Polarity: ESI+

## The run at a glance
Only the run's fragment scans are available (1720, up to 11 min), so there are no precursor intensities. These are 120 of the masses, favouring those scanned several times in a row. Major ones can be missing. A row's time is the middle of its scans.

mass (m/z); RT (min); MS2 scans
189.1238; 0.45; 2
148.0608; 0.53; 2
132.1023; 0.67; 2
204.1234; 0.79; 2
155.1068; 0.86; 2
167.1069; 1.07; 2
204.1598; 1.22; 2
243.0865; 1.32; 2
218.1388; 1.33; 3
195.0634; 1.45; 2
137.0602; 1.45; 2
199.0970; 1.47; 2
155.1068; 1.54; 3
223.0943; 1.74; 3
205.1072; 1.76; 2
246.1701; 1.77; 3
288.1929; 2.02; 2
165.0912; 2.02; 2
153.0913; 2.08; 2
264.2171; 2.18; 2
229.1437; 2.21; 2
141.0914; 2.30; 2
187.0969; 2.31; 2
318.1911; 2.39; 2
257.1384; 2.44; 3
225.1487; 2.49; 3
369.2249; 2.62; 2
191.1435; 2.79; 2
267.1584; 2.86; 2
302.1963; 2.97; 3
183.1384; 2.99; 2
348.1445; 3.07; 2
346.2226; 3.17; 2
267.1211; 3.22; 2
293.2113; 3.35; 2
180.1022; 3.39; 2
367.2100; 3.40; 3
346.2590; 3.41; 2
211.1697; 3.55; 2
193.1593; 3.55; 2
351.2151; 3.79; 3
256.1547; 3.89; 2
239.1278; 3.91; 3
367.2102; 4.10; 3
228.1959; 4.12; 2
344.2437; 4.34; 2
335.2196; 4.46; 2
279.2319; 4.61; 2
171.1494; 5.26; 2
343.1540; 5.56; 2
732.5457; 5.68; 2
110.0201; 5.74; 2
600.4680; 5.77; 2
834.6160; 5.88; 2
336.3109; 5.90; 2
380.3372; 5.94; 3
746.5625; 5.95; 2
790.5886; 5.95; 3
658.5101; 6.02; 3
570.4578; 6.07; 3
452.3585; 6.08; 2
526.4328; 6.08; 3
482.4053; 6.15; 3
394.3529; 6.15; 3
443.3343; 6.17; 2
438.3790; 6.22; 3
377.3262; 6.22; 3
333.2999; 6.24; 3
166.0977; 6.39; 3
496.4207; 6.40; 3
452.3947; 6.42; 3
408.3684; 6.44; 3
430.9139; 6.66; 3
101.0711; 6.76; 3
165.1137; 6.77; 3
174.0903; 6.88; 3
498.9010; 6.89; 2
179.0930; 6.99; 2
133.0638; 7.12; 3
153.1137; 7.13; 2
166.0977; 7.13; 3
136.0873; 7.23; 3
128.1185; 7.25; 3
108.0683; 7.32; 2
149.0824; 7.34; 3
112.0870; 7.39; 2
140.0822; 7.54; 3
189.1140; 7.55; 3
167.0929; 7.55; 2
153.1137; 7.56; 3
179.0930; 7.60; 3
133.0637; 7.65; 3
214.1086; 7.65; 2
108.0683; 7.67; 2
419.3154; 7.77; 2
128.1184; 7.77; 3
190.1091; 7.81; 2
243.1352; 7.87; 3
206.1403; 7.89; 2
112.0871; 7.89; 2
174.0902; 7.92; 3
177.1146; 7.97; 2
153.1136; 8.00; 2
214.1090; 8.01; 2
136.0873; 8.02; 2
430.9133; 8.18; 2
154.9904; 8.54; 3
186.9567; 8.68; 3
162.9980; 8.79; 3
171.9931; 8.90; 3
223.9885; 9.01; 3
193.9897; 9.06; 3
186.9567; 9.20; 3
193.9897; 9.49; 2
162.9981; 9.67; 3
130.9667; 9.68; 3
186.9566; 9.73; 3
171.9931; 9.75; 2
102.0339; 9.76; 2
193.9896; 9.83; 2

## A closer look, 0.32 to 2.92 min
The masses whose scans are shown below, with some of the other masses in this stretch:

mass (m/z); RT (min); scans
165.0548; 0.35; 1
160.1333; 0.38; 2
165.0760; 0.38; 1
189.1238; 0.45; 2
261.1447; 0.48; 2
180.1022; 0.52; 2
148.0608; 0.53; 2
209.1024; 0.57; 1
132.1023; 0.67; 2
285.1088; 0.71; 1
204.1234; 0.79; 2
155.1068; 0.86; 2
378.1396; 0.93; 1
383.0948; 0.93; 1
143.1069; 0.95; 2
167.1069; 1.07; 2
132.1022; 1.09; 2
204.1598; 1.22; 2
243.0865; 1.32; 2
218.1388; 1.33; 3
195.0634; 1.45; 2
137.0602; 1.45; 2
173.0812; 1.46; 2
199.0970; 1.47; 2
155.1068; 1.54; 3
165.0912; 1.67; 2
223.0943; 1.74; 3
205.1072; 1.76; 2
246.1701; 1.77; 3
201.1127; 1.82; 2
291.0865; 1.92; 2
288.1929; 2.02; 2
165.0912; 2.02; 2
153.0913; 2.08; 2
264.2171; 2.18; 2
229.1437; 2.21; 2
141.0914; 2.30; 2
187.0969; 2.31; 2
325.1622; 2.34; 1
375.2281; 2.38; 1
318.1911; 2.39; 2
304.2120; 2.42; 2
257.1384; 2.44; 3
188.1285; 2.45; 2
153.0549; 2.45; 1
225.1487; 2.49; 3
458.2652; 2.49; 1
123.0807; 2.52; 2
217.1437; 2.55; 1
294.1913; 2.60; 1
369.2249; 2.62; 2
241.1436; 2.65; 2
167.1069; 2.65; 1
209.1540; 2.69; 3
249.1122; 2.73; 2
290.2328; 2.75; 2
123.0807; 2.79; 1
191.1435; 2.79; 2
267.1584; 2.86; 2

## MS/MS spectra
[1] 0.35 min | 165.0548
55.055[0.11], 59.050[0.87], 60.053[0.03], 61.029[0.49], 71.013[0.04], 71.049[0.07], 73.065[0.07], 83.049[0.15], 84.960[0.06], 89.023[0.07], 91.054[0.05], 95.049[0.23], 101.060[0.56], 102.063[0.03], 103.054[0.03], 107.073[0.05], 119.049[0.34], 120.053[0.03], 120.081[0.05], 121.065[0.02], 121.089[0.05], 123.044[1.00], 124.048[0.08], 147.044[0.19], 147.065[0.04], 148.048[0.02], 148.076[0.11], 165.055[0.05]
The ion is C9H9O3+.
Assigned peaks: m/z 61.029 C2H5O2+ (loss of C7H4O) | m/z 83.049 C5H7O+ (loss of C4H2O2) | m/z 89.023 C3H5O3+ (loss of C6H4) | m/z 91.054 C7H7+ (loss of C2H2O3) | m/z 95.049 C6H7O+ (loss of C3H2O2) | m/z 119.049 C8H7O+ (loss of CH2O2) | m/z 123.044 C7H7O2+ (loss of C2H2O) | m/z 147.044 C9H7O2+ (loss of H2O) | m/z 165.055 C9H9O3+ precursor

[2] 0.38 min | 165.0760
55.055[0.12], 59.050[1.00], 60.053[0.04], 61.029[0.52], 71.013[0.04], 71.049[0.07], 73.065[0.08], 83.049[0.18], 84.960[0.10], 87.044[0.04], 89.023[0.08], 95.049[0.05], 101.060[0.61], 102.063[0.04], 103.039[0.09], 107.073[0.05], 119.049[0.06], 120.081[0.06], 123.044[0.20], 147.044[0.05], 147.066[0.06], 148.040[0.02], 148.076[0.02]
The ion is C6H13O5+.
Assigned peaks: m/z 55.055 C4H7+ (loss of C2H6O5) | m/z 59.050 C3H7O+ (loss of C3H6O4) | m/z 61.029 C2H5O2+ (loss of C4H8O3) | m/z 71.013 C3H3O2+ | m/z 71.049 C4H7O+ (loss of C2H6O4) | m/z 73.065 C4H9O+ (loss of C2H4O4) | m/z 83.049 C5H7O+ | m/z 89.023 C3H5O3+ (loss of C3H8O2) | m/z 101.060 C5H9O2+ (loss of CH2O2 + H2O) | m/z 103.039 C4H7O3+ (loss of C2H6O2) | m/z 147.066 C6H11O4+ (loss of H2O)

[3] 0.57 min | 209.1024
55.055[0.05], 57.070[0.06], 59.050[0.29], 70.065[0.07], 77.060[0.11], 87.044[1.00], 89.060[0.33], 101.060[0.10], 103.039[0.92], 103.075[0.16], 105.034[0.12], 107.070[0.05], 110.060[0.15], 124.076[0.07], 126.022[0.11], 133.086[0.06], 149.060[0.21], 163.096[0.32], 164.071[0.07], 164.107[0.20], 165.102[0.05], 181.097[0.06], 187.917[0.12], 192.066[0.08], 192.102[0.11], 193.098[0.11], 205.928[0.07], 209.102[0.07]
The ion is C8H17O6+.
Assigned peaks: m/z 55.055 C4H7+ (loss of C4H10O6) | m/z 57.070 C4H9+ (loss of C4H8O6) | m/z 59.050 C3H7O+ (loss of C5H10O5) | m/z 77.060 C3H9O2+ (loss of C5H8O4) | m/z 87.044 C4H7O2+ (loss of C4H10O4) | m/z 89.060 C4H9O2+ (loss of C4H8O4) | m/z 101.060 C5H9O2+ (loss of C3H8O4) | m/z 103.039 C4H7O3+ (loss of C4H10O3) | m/z 103.075 C5H11O2+ (loss of C3H6O4) | m/z 105.034 C7H5O+ | m/z 107.070 C4H11O3+ (loss of C4H6O3) | m/z 133.086 C6H13O3+ (loss of C2H4O3) | m/z 163.096 C7H15O4+ (loss of CH2O2) | m/z 209.102 C8H17O6+ precursor

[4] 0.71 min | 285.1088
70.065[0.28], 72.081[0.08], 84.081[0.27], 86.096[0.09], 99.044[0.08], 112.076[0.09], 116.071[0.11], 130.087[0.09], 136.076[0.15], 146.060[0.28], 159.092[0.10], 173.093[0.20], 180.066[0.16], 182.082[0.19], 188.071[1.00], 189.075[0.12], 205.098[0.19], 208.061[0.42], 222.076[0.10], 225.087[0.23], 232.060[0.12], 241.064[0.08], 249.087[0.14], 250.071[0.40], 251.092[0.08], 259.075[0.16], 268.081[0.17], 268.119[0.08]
Tentative composition C12H17N2O6+.
Assigned peaks: m/z 70.065 C4H8N+ | m/z 72.081 C4H10N+ | m/z 84.081 C5H10N+ | m/z 86.096 C5H12N+ (loss of C7H5NO6) | m/z 99.044 C5H7O2+ (loss of C7H10N2O4) | m/z 112.076 C6H10NO+ (loss of C6H7NO5) | m/z 116.071 C5H10NO2+ (loss of C7H7NO4) | m/z 130.087 C6H12NO2+ (loss of C6H5NO4) | m/z 136.076 C8H10NO+ (loss of C4H7NO5) | m/z 146.060 C9H8NO+ (loss of C3H9NO5) | m/z 159.092 C10H11N2+ (loss of C2H6O6) | m/z 173.093 C7H13N2O3+ (loss of C5H4O3) | m/z 180.066 C9H10NO3+ (loss of C3H7NO3) | m/z 182.082 C9H12NO3+ (loss of C3H5NO3) | m/z 188.071 C11H10NO2+ | m/z 205.098 C11H13N2O2+ (loss of CH4O4) | m/z 208.061 C10H10NO4+ (loss of C2H7NO2) | m/z 222.076 C11H12NO4+ (loss of CH5NO2) | m/z 225.087 C10H13N2O4+ (loss of C2H4O2) | m/z 232.060 C12H10NO4+ (loss of 2 H2O + NH3) | m/z 249.087 C12H13N2O4+ (loss of 2 H2O) | m/z 250.071 C12H12NO5+ (loss of H2O + NH3) | m/z 268.081 C12H14NO6+ (loss of NH3)

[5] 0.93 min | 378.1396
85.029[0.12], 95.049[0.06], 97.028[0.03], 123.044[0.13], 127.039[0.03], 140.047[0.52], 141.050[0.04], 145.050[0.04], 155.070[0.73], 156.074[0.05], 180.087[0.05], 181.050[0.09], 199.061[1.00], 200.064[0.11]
Glucosyringic acid, COc1cc(C(=O)O)cc(OC)c1OC1OC(CO)C(O)C(O)C1O or a close isomer (C15H20O10, [M+NH4]+).
Assigned peaks: m/z 85.029 C4H5O2+ | m/z 95.049 C6H7O+ | m/z 123.044 C7H7O2+ | m/z 140.047 C7H8O3+• | m/z 155.070 C8H11O3+ | m/z 180.087 C6H14NO5+ (loss of C9H10O5) | m/z 181.050 C9H9O4+ (loss of C6H15NO6) | m/z 199.061 C9H11O5+ (loss of C6H13NO5)
Possible structures for C15H20O10 [M+NH4]+ (probability): Glucosyringic acid, COc1cc(C(=O)O)cc(OC)c1OC1OC(CO)C(O)C(O)C1O: 0.40 | Benzoic acid + 1O, 2MeO, O-Hex, COc1cc(C(=O)OC2OC(CO)C(O)C(O)C2O)cc(OC)c1O: 0.12 | none of these: 0.48

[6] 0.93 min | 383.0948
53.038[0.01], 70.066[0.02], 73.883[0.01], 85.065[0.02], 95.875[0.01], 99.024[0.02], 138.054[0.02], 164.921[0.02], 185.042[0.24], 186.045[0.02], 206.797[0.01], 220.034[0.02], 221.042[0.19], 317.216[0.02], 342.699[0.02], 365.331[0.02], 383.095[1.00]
Appears at about the same time as scan 5, and the two masses fit one molecule, C15H20O10, as [M+NH4]+ there and [M+Na]+ here. The ion is then C15H20NaO10+.
Assigned peaks: m/z 53.038 C4H5+ | m/z 85.065 C5H9O+ | m/z 185.042 C6H10NaO5+ (loss of C9H10O5) | m/z 221.042 C9H10NaO5+ (loss of C6H10O5) | m/z 383.095 C15H20NaO10+ precursor
Possible structures for C15H20O10 [M+Na]+ (probability): Glucosyringic acid, COc1cc(C(=O)O)cc(OC)c1OC1OC(CO)C(O)C(O)C1O: 0.14 | Benzoic acid + 1O, 2MeO, O-Hex, COc1cc(C(=O)OC2OC(CO)C(O)C(O)C2O)cc(OC)c1O: 0.08 | COc1cc(C(=O)OC2OC(CO)C(O)C(O)C2O)cc(O)c1OC: 0.03 | none of these: 0.75

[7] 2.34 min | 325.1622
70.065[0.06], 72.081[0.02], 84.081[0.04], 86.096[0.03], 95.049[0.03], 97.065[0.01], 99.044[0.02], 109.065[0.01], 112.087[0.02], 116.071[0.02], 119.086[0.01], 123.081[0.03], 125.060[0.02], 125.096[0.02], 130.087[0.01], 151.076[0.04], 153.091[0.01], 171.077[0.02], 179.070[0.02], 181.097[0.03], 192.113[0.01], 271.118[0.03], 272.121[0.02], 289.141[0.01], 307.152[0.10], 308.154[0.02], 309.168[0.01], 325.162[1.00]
Ion C13H21N6O4+; neutral C13H20N6O4, RDBE 7; structure open.
Assigned peaks: m/z 70.065 C4H8N+ | m/z 72.081 C4H10N+ | m/z 84.081 C5H10N+ | m/z 86.096 C5H12N+ | m/z 95.049 C6H7O+ | m/z 97.065 C6H9O+ | m/z 99.044 C5H7O2+ | m/z 109.065 C7H9O+ | m/z 112.087 C5H10N3+ | m/z 116.071 C5H10NO2+ | m/z 119.086 C9H11+ | m/z 123.081 C8H11O+ | m/z 125.060 C7H9O2+ | m/z 125.096 C8H13O+ | m/z 130.087 C6H12NO2+ (loss of C7H9N5O2) | m/z 151.076 C9H11O2+ (loss of C4H10N6O2) | m/z 153.091 C9H13O2+ (loss of C4H8N6O2) | m/z 171.077 C7H11N2O3+ (loss of C6H10N4O) | m/z 181.097 C9H13N2O2+ (loss of C4H8N4O2) | m/z 192.113 C10H14N3O+ (loss of C3H7N3O3) | m/z 289.141 C13H17N6O2+ (loss of 2 H2O) | m/z 307.152 C13H19N6O3+ (loss of H2O) | m/z 325.162 C13H21N6O4+ precursor

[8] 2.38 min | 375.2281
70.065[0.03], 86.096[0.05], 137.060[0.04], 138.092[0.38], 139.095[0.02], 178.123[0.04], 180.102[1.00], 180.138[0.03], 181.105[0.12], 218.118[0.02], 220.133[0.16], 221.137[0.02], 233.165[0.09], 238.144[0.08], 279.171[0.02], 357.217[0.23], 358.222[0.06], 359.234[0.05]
The ion is C21H31N2O4+.
Assigned peaks: m/z 86.096 C5H12N+ | m/z 138.092 C8H12NO+ | m/z 180.102 C10H14NO2+ (loss of C11H17NO2) | m/z 220.133 C13H18NO2+ (loss of C8H13NO2) | m/z 233.165 C14H21N2O+ (loss of C7H10O3) | m/z 238.144 C13H20NO3+ (loss of C8H11NO) | m/z 357.217 C21H29N2O3+ (loss of H2O)

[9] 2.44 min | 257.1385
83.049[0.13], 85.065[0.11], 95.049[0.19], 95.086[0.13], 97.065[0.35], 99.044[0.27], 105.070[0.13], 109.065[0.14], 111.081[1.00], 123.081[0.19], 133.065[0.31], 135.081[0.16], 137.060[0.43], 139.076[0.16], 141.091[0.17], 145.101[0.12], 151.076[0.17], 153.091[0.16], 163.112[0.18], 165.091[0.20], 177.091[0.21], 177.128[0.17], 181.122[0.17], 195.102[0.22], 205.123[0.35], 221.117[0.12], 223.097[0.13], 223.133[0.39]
Tentative composition C13H21O5+.
Assigned peaks: m/z 83.049 C5H7O+ (loss of C8H14O4) | m/z 85.065 C5H9O+ (loss of C8H12O4) | m/z 95.049 C6H7O+ (loss of C7H14O4) | m/z 95.086 C7H11+ (loss of C6H10O5) | m/z 97.065 C6H9O+ (loss of C7H12O4) | m/z 99.044 C5H7O2+ (loss of C8H14O3) | m/z 105.070 C8H9+ (loss of C5H12O5) | m/z 109.065 C7H9O+ (loss of C6H12O4) | m/z 111.081 C7H11O+ (loss of C6H10O4) | m/z 123.081 C8H11O+ (loss of C5H10O4) | m/z 133.065 C9H9O+ | m/z 135.081 C9H11O+ (loss of C4H10O4) | m/z 137.060 C8H9O2+ (loss of C5H12O3) | m/z 139.076 C8H11O2+ (loss of C5H10O3) | m/z 141.091 C8H13O2+ (loss of C5H8O3) | m/z 145.101 C11H13+ | m/z 151.076 C9H11O2+ (loss of C4H10O3) | m/z 153.091 C9H13O2+ (loss of C4H8O3) | m/z 163.112 C11H15O+ (loss of C2H6O4) | m/z 165.091 C10H13O2+ (loss of C3H8O3) | m/z 177.091 C11H13O2+ | m/z 177.128 C12H17O+ (loss of CH4O4) | m/z 181.122 C11H17O2+ (loss of C2H4O3) | m/z 195.102 C11H15O3+ (loss of C2H6O2) | m/z 221.117 C13H17O3+ (loss of 2 H2O) | m/z 223.097 C12H15O4+

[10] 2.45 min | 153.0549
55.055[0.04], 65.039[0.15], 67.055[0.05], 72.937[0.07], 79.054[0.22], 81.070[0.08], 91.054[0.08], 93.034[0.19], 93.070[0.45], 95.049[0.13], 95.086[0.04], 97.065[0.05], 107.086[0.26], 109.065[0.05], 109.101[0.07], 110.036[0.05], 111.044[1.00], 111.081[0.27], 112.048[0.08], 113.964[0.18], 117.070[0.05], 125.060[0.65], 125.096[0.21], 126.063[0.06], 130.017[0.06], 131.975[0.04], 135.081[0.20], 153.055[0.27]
The ion is C8H9O3+.
Assigned peaks: m/z 65.039 C5H5+ (loss of C3H4O3) | m/z 67.055 C5H7+ (loss of C3H2O3) | m/z 79.054 C6H7+ (loss of C2H2O3) | m/z 81.070 C6H9+ (loss of C2O3) | m/z 91.054 C7H7+ (loss of CH2O3) | m/z 93.034 C6H5O+ (loss of C2H4O2) | m/z 95.049 C6H7O+ (loss of C2H2O2) | m/z 97.065 C6H9O+ (loss of C2O2) | m/z 109.065 C7H9O+ (loss of CO2) | m/z 111.044 C6H7O2+ (loss of C2H2O) | m/z 125.060 C7H9O2+ (loss of CO) | m/z 153.055 C8H9O3+ precursor

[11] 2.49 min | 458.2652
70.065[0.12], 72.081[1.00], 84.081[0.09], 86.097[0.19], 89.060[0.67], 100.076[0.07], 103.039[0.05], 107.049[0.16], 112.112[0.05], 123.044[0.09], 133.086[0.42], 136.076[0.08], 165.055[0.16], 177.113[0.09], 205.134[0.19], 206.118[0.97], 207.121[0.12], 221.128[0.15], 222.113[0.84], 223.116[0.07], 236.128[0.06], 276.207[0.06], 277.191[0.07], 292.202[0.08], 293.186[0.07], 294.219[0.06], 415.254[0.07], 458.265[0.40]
Likely formula C25H35N3O5 ([M+H]+, ion C25H36N3O5+).
Assigned peaks: m/z 70.065 C4H8N+ | m/z 72.081 C4H10N+ | m/z 84.081 C5H10N+ | m/z 86.097 C5H12N+ | m/z 100.076 C5H10NO+ | m/z 103.039 C4H7O3+ | m/z 107.049 C7H7O+ | m/z 112.112 C7H14N+ | m/z 123.044 C7H7O2+ | m/z 136.076 C8H10NO+ | m/z 165.055 C9H9O3+ | m/z 205.134 C12H17N2O+ | m/z 206.118 C12H16NO2+ | m/z 221.128 C12H17N2O2+ | m/z 222.113 C12H16NO3+ | m/z 236.128 C13H18NO3+ | m/z 276.207 C16H26N3O+ (loss of C9H10O4) | m/z 277.191 C16H25N2O2+ (loss of C9H11NO3) | m/z 292.202 C16H26N3O2+ (loss of C9H10O3) | m/z 293.186 C16H25N2O3+ (loss of C9H11NO2) | m/z 294.219 C16H28N3O2+ (loss of C9H8O3) | m/z 458.265 C25H36N3O5+ precursor
Possible structures for C25H35N3O5 [M+H]+ (probability): NCCCCN(CCCNC(=O)CCc1ccc(O)cc1)C(=O)CCc1ccc(O)c(O)c1 (in silico): 0.10 | NCCCCN(CCCNC(=O)CCc1ccc(O)c(O)c1)C(=O)CCc1ccc(O)cc1 (in silico): 0.06 | none of these: 0.84

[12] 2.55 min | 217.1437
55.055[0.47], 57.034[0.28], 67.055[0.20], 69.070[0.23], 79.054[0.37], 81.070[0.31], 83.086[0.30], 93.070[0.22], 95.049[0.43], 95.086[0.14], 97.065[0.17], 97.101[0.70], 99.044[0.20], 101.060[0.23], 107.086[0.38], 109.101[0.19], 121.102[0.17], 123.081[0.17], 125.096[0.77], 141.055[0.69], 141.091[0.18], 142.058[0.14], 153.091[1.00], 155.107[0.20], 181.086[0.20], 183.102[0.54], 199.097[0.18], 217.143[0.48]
Likely formula C11H20O4 ([M+H]+, ion C11H21O4+).
Assigned peaks: m/z 55.055 C4H7+ (loss of C7H14O4) | m/z 57.034 C3H5O+ (loss of C8H16O3) | m/z 67.055 C5H7+ (loss of C6H14O4) | m/z 69.070 C5H9+ (loss of C6H12O4) | m/z 79.054 C6H7+ | m/z 81.070 C6H9+ (loss of C5H12O4) | m/z 83.086 C6H11+ (loss of C5H10O4) | m/z 93.070 C7H9+ | m/z 95.049 C6H7O+ | m/z 95.086 C7H11+ (loss of C4H10O4) | m/z 97.065 C6H9O+ (loss of C5H12O3) | m/z 97.101 C7H13+ (loss of C4H8O4) | m/z 99.044 C5H7O2+ (loss of C6H14O2) | m/z 101.060 C5H9O2+ (loss of C6H12O2) | m/z 107.086 C8H11+ | m/z 109.101 C8H13+ (loss of C3H8O4) | m/z 121.102 C9H13+ | m/z 123.081 C8H11O+ | m/z 125.096 C8H13O+ (loss of C3H8O3) | m/z 141.091 C8H13O2+ (loss of C3H8O2) | m/z 153.091 C9H13O2+ | m/z 155.107 C9H15O2+ (loss of C2H6O2) | m/z 183.102 C10H15O3+ | m/z 217.143 C11H21O4+ precursor

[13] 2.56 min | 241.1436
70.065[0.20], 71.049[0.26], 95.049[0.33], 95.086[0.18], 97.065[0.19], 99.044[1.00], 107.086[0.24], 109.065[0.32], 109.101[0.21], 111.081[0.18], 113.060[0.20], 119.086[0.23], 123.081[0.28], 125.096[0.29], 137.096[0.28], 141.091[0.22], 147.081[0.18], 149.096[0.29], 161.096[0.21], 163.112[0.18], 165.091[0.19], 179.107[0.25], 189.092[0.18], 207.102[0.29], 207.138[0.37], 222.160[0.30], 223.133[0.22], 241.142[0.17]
Formula only (level 4): ion C13H21O4+; adduct uncertain.
Assigned peaks: m/z 71.049 C4H7O+ (loss of C9H14O3) | m/z 95.049 C6H7O+ (loss of C7H14O3) | m/z 95.086 C7H11+ (loss of C6H10O4) | m/z 97.065 C6H9O+ (loss of C7H12O3) | m/z 99.044 C5H7O2+ (loss of C8H14O2) | m/z 107.086 C8H11+ (loss of C5H10O4) | m/z 109.065 C7H9O+ (loss of C6H12O3) | m/z 109.101 C8H13+ (loss of C5H8O4) | m/z 111.081 C7H11O+ (loss of C6H10O3) | m/z 113.060 C6H9O2+ (loss of C7H12O2) | m/z 119.086 C9H11+ (loss of C4H10O4) | m/z 123.081 C8H11O+ (loss of C5H10O3) | m/z 125.096 C8H13O+ (loss of C5H8O3) | m/z 137.096 C9H13O+ (loss of C4H8O3) | m/z 141.091 C8H13O2+ (loss of C5H8O2) | m/z 147.081 C10H11O+ | m/z 149.096 C10H13O+ (loss of C3H8O3) | m/z 161.096 C11H13O+ | m/z 163.112 C11H15O+ (loss of C2H6O3) | m/z 165.091 C10H13O2+ (loss of C3H8O2) | m/z 179.107 C11H15O2+ (loss of C2H6O2) | m/z 189.092 C12H13O2+ | m/z 207.102 C12H15O3+ | m/z 223.133 C13H19O3+ (loss of H2O) | m/z 241.142 C13H21O4+ precursor

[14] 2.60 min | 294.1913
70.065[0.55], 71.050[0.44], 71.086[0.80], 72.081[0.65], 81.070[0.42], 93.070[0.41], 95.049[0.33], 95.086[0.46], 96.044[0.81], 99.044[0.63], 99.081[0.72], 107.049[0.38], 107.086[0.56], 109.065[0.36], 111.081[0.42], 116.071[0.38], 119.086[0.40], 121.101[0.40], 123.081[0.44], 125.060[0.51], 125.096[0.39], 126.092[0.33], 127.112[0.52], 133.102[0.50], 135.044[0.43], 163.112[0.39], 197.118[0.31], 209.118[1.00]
The ion is C13H28NO6+.
Assigned peaks: m/z 71.050 C4H7O+ | m/z 71.086 C5H11+ | m/z 81.070 C6H9+ | m/z 93.070 C7H9+ | m/z 95.049 C6H7O+ | m/z 95.086 C7H11+ | m/z 99.044 C5H7O2+ | m/z 99.081 C6H11O+ (loss of C7H17NO5) | m/z 107.049 C7H7O+ | m/z 107.086 C8H11+ | m/z 109.065 C7H9O+ | m/z 111.081 C7H11O+ | m/z 119.086 C9H11+ | m/z 121.101 C9H13+ | m/z 123.081 C8H11O+ | m/z 125.060 C7H9O2+ | m/z 125.096 C8H13O+ | m/z 127.112 C8H15O+ (loss of C5H13NO5) | m/z 133.102 C10H13+ | m/z 135.044 C8H7O2+ | m/z 163.112 C11H15O+ | m/z 197.118 C11H17O3+ | m/z 209.118 C12H17O3+

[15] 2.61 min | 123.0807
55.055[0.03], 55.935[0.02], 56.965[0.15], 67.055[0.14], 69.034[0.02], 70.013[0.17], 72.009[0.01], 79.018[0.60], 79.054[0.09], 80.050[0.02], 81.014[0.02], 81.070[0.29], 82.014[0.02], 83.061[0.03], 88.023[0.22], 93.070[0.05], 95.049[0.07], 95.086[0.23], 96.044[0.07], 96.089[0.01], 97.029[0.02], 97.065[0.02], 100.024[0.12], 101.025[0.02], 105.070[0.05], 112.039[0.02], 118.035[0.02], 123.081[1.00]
The ion is C8H11O+. May be an in-source fragment.
Assigned peaks: m/z 55.055 C4H7+ (loss of C4H4O) | m/z 67.055 C5H7+ (loss of C3H4O) | m/z 69.034 C4H5O+ (loss of C4H6) | m/z 79.018 C5H3O+ (loss of C3H8) | m/z 79.054 C6H7+ (loss of C2H4O) | m/z 81.070 C6H9+ (loss of C2H2O) | m/z 93.070 C7H9+ (loss of CH2O) | m/z 95.049 C6H7O+ (loss of C2H4) | m/z 95.086 C7H11+ (loss of CO) | m/z 105.070 C8H9+ (loss of H2O) | m/z 123.081 C8H11O+ precursor

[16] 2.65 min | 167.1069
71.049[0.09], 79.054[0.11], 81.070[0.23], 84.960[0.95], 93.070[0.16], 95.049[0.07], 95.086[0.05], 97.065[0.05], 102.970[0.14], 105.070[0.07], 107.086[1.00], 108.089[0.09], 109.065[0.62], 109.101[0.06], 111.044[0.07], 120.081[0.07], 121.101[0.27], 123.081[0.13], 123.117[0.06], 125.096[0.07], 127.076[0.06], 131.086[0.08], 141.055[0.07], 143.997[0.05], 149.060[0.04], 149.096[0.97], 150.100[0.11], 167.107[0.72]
The ion is C10H15O2+.
Assigned peaks: m/z 71.049 C4H7O+ (loss of C6H8O) | m/z 79.054 C6H7+ (loss of C4H8O2) | m/z 81.070 C6H9+ (loss of C4H6O2) | m/z 93.070 C7H9+ (loss of C3H6O2) | m/z 95.049 C6H7O+ (loss of C4H8O) | m/z 95.086 C7H11+ (loss of C3H4O2) | m/z 97.065 C6H9O+ (loss of C4H6O) | m/z 105.070 C8H9+ (loss of C2H6O2) | m/z 107.086 C8H11+ (loss of C2H4O2) | m/z 109.065 C7H9O+ (loss of C3H6O) | m/z 109.101 C8H13+ (loss of C2H2O2) | m/z 111.044 C6H7O2+ (loss of C4H8) | m/z 121.101 C9H13+ (loss of CH2O2) | m/z 123.081 C8H11O+ (loss of C2H4O) | m/z 123.117 C9H15+ (loss of CO2) | m/z 125.096 C8H13O+ (loss of C2H2O) | m/z 127.076 C7H11O2+ (loss of C3H4) | m/z 131.086 C10H11+ (loss of 2 H2O) | m/z 149.096 C10H13O+ (loss of H2O) | m/z 167.107 C10H15O2+ precursor

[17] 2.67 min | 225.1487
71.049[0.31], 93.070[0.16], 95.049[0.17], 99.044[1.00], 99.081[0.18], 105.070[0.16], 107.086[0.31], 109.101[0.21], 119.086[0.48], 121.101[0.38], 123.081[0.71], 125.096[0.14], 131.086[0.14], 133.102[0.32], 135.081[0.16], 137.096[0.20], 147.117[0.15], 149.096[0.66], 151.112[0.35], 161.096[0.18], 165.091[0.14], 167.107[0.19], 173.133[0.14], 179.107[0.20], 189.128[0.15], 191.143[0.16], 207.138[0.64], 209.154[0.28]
The ion is C13H21O3+.
Assigned peaks: m/z 71.049 C4H7O+ (loss of C9H14O2) | m/z 93.070 C7H9+ (loss of C6H12O3) | m/z 95.049 C6H7O+ (loss of C7H14O2) | m/z 99.044 C5H7O2+ (loss of C8H14O) | m/z 99.081 C6H11O+ (loss of C7H10O2) | m/z 105.070 C8H9+ (loss of C5H12O3) | m/z 107.086 C8H11+ (loss of C5H10O3) | m/z 109.101 C8H13+ (loss of C5H8O3) | m/z 119.086 C9H11+ (loss of C4H10O3) | m/z 121.101 C9H13+ (loss of C4H8O3) | m/z 123.081 C8H11O+ (loss of C5H10O2) | m/z 125.096 C8H13O+ (loss of C5H8O2) | m/z 131.086 C10H11+ | m/z 133.102 C10H13+ (loss of C3H8O3) | m/z 135.081 C9H11O+ (loss of C4H10O2) | m/z 137.096 C9H13O+ (loss of C4H8O2) | m/z 147.117 C11H15+ (loss of C2H6O3) | m/z 149.096 C10H13O+ (loss of C3H8O2) | m/z 151.112 C10H15O+ (loss of C3H6O2) | m/z 161.096 C11H13O+ | m/z 165.091 C10H13O2+ (loss of C3H8O) | m/z 167.107 C10H15O2+ (loss of C3H6O) | m/z 179.107 C11H15O2+ (loss of C2H6O) | m/z 189.128 C13H17O+ (loss of 2 H2O) | m/z 207.138 C13H19O2+ (loss of H2O)

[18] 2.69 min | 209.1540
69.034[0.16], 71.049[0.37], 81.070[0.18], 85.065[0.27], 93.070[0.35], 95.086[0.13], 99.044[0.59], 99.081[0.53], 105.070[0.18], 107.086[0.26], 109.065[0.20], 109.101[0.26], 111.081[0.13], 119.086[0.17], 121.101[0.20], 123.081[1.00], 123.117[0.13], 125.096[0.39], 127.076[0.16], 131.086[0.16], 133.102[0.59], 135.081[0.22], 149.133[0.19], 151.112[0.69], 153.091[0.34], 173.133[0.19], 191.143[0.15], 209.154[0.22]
The ion is C13H21O2+.
Assigned peaks: m/z 69.034 C4H5O+ (loss of C9H16O) | m/z 71.049 C4H7O+ (loss of C9H14O) | m/z 81.070 C6H9+ (loss of C7H12O2) | m/z 85.065 C5H9O+ (loss of C8H12O) | m/z 93.070 C7H9+ (loss of C6H12O2) | m/z 95.086 C7H11+ (loss of C6H10O2) | m/z 99.044 C5H7O2+ (loss of C8H14) | m/z 99.081 C6H11O+ (loss of C7H10O) | m/z 105.070 C8H9+ (loss of C5H12O2) | m/z 107.086 C8H11+ (loss of C5H10O2) | m/z 109.065 C7H9O+ (loss of C6H12O) | m/z 109.101 C8H13+ (loss of C5H8O2) | m/z 111.081 C7H11O+ (loss of C6H10O) | m/z 119.086 C9H11+ (loss of C4H10O2) | m/z 121.101 C9H13+ (loss of C4H8O2) | m/z 123.081 C8H11O+ (loss of C5H10O) | m/z 123.117 C9H15+ (loss of C4H6O2) | m/z 125.096 C8H13O+ (loss of C5H8O) | m/z 127.076 C7H11O2+ (loss of C6H10) | m/z 131.086 C10H11+ | m/z 133.102 C10H13+ (loss of C3H8O2) | m/z 135.081 C9H11O+ (loss of C4H10O) | m/z 149.133 C11H17+ (loss of C2H4O2) | m/z 151.112 C10H15O+ (loss of C3H6O) | m/z 153.091 C9H13O2+ (loss of C4H8) | m/z 173.133 C13H17+ (loss of 2 H2O) | m/z 191.143 C13H19O+ (loss of H2O) | m/z 209.154 C13H21O2+ precursor

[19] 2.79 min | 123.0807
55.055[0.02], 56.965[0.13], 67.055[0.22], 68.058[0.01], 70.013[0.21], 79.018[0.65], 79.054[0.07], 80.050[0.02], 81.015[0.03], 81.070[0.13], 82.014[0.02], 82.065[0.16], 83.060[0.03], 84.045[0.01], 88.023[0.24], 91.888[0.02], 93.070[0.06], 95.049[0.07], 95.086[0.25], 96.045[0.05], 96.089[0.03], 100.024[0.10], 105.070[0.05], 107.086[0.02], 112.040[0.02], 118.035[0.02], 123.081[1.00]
Likely formula C8H10O ([M+H]+, ion C8H11O+).
Assigned peaks: m/z 67.055 C5H7+ (loss of C3H4O) | m/z 79.018 C5H3O+ (loss of C3H8) | m/z 79.054 C6H7+ (loss of C2H4O) | m/z 81.070 C6H9+ (loss of C2H2O) | m/z 93.070 C7H9+ (loss of CH2O) | m/z 95.049 C6H7O+ (loss of C2H4) | m/z 95.086 C7H11+ (loss of CO) | m/z 105.070 C8H9+ (loss of H2O) | m/z 123.081 C8H11O+ precursor

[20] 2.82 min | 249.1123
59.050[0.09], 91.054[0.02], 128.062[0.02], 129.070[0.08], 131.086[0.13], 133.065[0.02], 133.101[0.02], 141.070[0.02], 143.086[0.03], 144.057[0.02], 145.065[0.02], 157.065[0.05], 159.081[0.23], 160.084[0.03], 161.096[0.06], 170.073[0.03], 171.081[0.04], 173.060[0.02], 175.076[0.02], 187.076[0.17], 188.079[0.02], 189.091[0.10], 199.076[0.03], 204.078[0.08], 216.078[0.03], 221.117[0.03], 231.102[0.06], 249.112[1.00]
The ion is C14H17O4+.
Assigned peaks: m/z 59.050 C3H7O+ (loss of C11H10O3) | m/z 91.054 C7H7+ (loss of C7H10O4) | m/z 129.070 C10H9+ (loss of C4H8O4) | m/z 131.086 C10H11+ (loss of C4H6O4) | m/z 133.065 C9H9O+ (loss of C5H8O3) | m/z 133.101 C10H13+ (loss of C4H4O4) | m/z 141.070 C11H9+ (loss of C3H8O4) | m/z 143.086 C11H11+ (loss of C3H6O4) | m/z 144.057 C10H8O+• | m/z 145.065 C10H9O+ (loss of C4H8O3) | m/z 157.065 C11H9O+ (loss of C3H8O3) | m/z 159.081 C11H11O+ (loss of C3H6O3) | m/z 161.096 C11H13O+ (loss of C3H4O3) | m/z 170.073 C12H10O+• | m/z 171.081 C12H11O+ (loss of C2H6O3) | m/z 173.060 C11H9O2+ (loss of C3H8O2) | m/z 175.076 C11H11O2+ (loss of C3H6O2) | m/z 187.076 C12H11O2+ (loss of C2H6O2) | m/z 189.091 C12H13O2+ (loss of C2H4O2) | m/z 199.076 C13H11O2+ | m/z 204.078 C12H12O3+• | m/z 216.078 C13H12O3+• | m/z 221.117 C13H17O3+ (loss of CO) | m/z 231.102 C14H15O3+ (loss of H2O) | m/z 249.112 C14H17O4+ precursor

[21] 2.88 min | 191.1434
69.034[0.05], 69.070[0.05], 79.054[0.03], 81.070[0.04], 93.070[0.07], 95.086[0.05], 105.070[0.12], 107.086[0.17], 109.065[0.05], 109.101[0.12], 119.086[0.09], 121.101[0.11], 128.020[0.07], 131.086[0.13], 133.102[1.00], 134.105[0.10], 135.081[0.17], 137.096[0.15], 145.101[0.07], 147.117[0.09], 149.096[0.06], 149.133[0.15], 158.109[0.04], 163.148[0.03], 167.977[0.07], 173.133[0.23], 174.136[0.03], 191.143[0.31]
The ion is C13H19O+.
Assigned peaks: m/z 69.034 C4H5O+ (loss of C9H14) | m/z 69.070 C5H9+ (loss of C8H10O) | m/z 93.070 C7H9+ (loss of C6H10O) | m/z 95.086 C7H11+ (loss of C6H8O) | m/z 105.070 C8H9+ (loss of C5H10O) | m/z 107.086 C8H11+ (loss of C5H8O) | m/z 109.065 C7H9O+ (loss of C6H10) | m/z 109.101 C8H13+ (loss of C5H6O) | m/z 119.086 C9H11+ (loss of C4H8O) | m/z 121.101 C9H13+ (loss of C4H6O) | m/z 131.086 C10H11+ (loss of C3H8O) | m/z 133.102 C10H13+ (loss of C3H6O) | m/z 135.081 C9H11O+ (loss of C4H8) | m/z 137.096 C9H13O+ (loss of C4H6) | m/z 145.101 C11H13+ (loss of C2H6O) | m/z 147.117 C11H15+ (loss of C2H4O) | m/z 149.096 C10H13O+ (loss of C3H6) | m/z 149.133 C11H17+ (loss of C2H2O) | m/z 173.133 C13H17+ (loss of H2O) | m/z 191.143 C13H19O+ precursor

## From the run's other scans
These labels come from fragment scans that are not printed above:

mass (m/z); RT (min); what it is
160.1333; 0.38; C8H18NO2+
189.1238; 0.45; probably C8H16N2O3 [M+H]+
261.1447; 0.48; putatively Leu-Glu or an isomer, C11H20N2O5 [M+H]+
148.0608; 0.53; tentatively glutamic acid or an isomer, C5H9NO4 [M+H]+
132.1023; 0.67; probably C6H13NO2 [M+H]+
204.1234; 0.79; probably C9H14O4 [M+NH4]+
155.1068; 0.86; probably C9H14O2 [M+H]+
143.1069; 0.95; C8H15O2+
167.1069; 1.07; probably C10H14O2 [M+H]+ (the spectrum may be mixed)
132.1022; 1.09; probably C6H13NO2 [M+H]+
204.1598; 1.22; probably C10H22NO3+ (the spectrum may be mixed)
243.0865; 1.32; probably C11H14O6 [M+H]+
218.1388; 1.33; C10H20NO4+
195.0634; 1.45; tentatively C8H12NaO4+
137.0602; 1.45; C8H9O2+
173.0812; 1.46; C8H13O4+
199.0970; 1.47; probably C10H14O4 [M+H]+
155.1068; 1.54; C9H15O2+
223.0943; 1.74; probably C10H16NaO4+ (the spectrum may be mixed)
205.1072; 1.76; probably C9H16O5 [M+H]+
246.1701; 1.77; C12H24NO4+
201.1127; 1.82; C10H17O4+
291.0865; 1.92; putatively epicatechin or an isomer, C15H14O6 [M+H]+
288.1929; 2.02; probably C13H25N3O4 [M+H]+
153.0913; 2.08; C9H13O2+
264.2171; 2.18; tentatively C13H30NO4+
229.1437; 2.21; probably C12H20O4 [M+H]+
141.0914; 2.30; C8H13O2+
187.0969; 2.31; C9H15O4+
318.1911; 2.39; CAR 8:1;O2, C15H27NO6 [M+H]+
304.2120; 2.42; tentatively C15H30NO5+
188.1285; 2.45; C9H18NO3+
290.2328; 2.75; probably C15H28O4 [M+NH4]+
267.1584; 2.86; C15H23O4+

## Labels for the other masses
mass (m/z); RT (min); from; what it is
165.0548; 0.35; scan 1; C9H9O3+
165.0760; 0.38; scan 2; C6H13O5+
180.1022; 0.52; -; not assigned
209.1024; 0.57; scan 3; C8H17O6+
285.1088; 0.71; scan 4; tentatively C12H17N2O6+
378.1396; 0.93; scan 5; Glucosyringic acid or an isomer, C15H20O10 [M+NH4]+
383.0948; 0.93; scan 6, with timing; probably [M+Na]+ of the molecule that gives 378.1396 (Glucosyringic acid or an isomer)
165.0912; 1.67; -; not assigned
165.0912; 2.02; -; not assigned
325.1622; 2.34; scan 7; C13H21N6O4+
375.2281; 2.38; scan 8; C21H31N2O4+
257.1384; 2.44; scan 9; tentatively C13H21O5+
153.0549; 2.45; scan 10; C8H9O3+
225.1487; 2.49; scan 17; C13H21O3+
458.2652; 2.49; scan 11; probably C25H35N3O5 [M+H]+
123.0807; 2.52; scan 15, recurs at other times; C8H11O+ (perhaps background, or a peak's tail)
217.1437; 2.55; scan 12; probably C11H20O4 [M+H]+
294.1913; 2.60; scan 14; C13H28NO6+
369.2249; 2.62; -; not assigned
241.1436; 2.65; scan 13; C13H21O4+
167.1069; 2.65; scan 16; C10H15O2+
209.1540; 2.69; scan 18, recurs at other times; C13H21O2+ (perhaps background, or a peak's tail)
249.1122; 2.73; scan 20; C14H17O4+
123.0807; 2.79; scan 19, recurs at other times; probably C8H10O [M+H]+ (perhaps background, or a peak's tail)
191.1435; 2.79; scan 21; C13H19O+

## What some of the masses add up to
- At 0.93 min, 2 masses probably come from one molecule, Glucosyringic acid or an isomer (C15H20O10): 378.1396 [M+NH4]+ and 383.0948 [M+Na]+.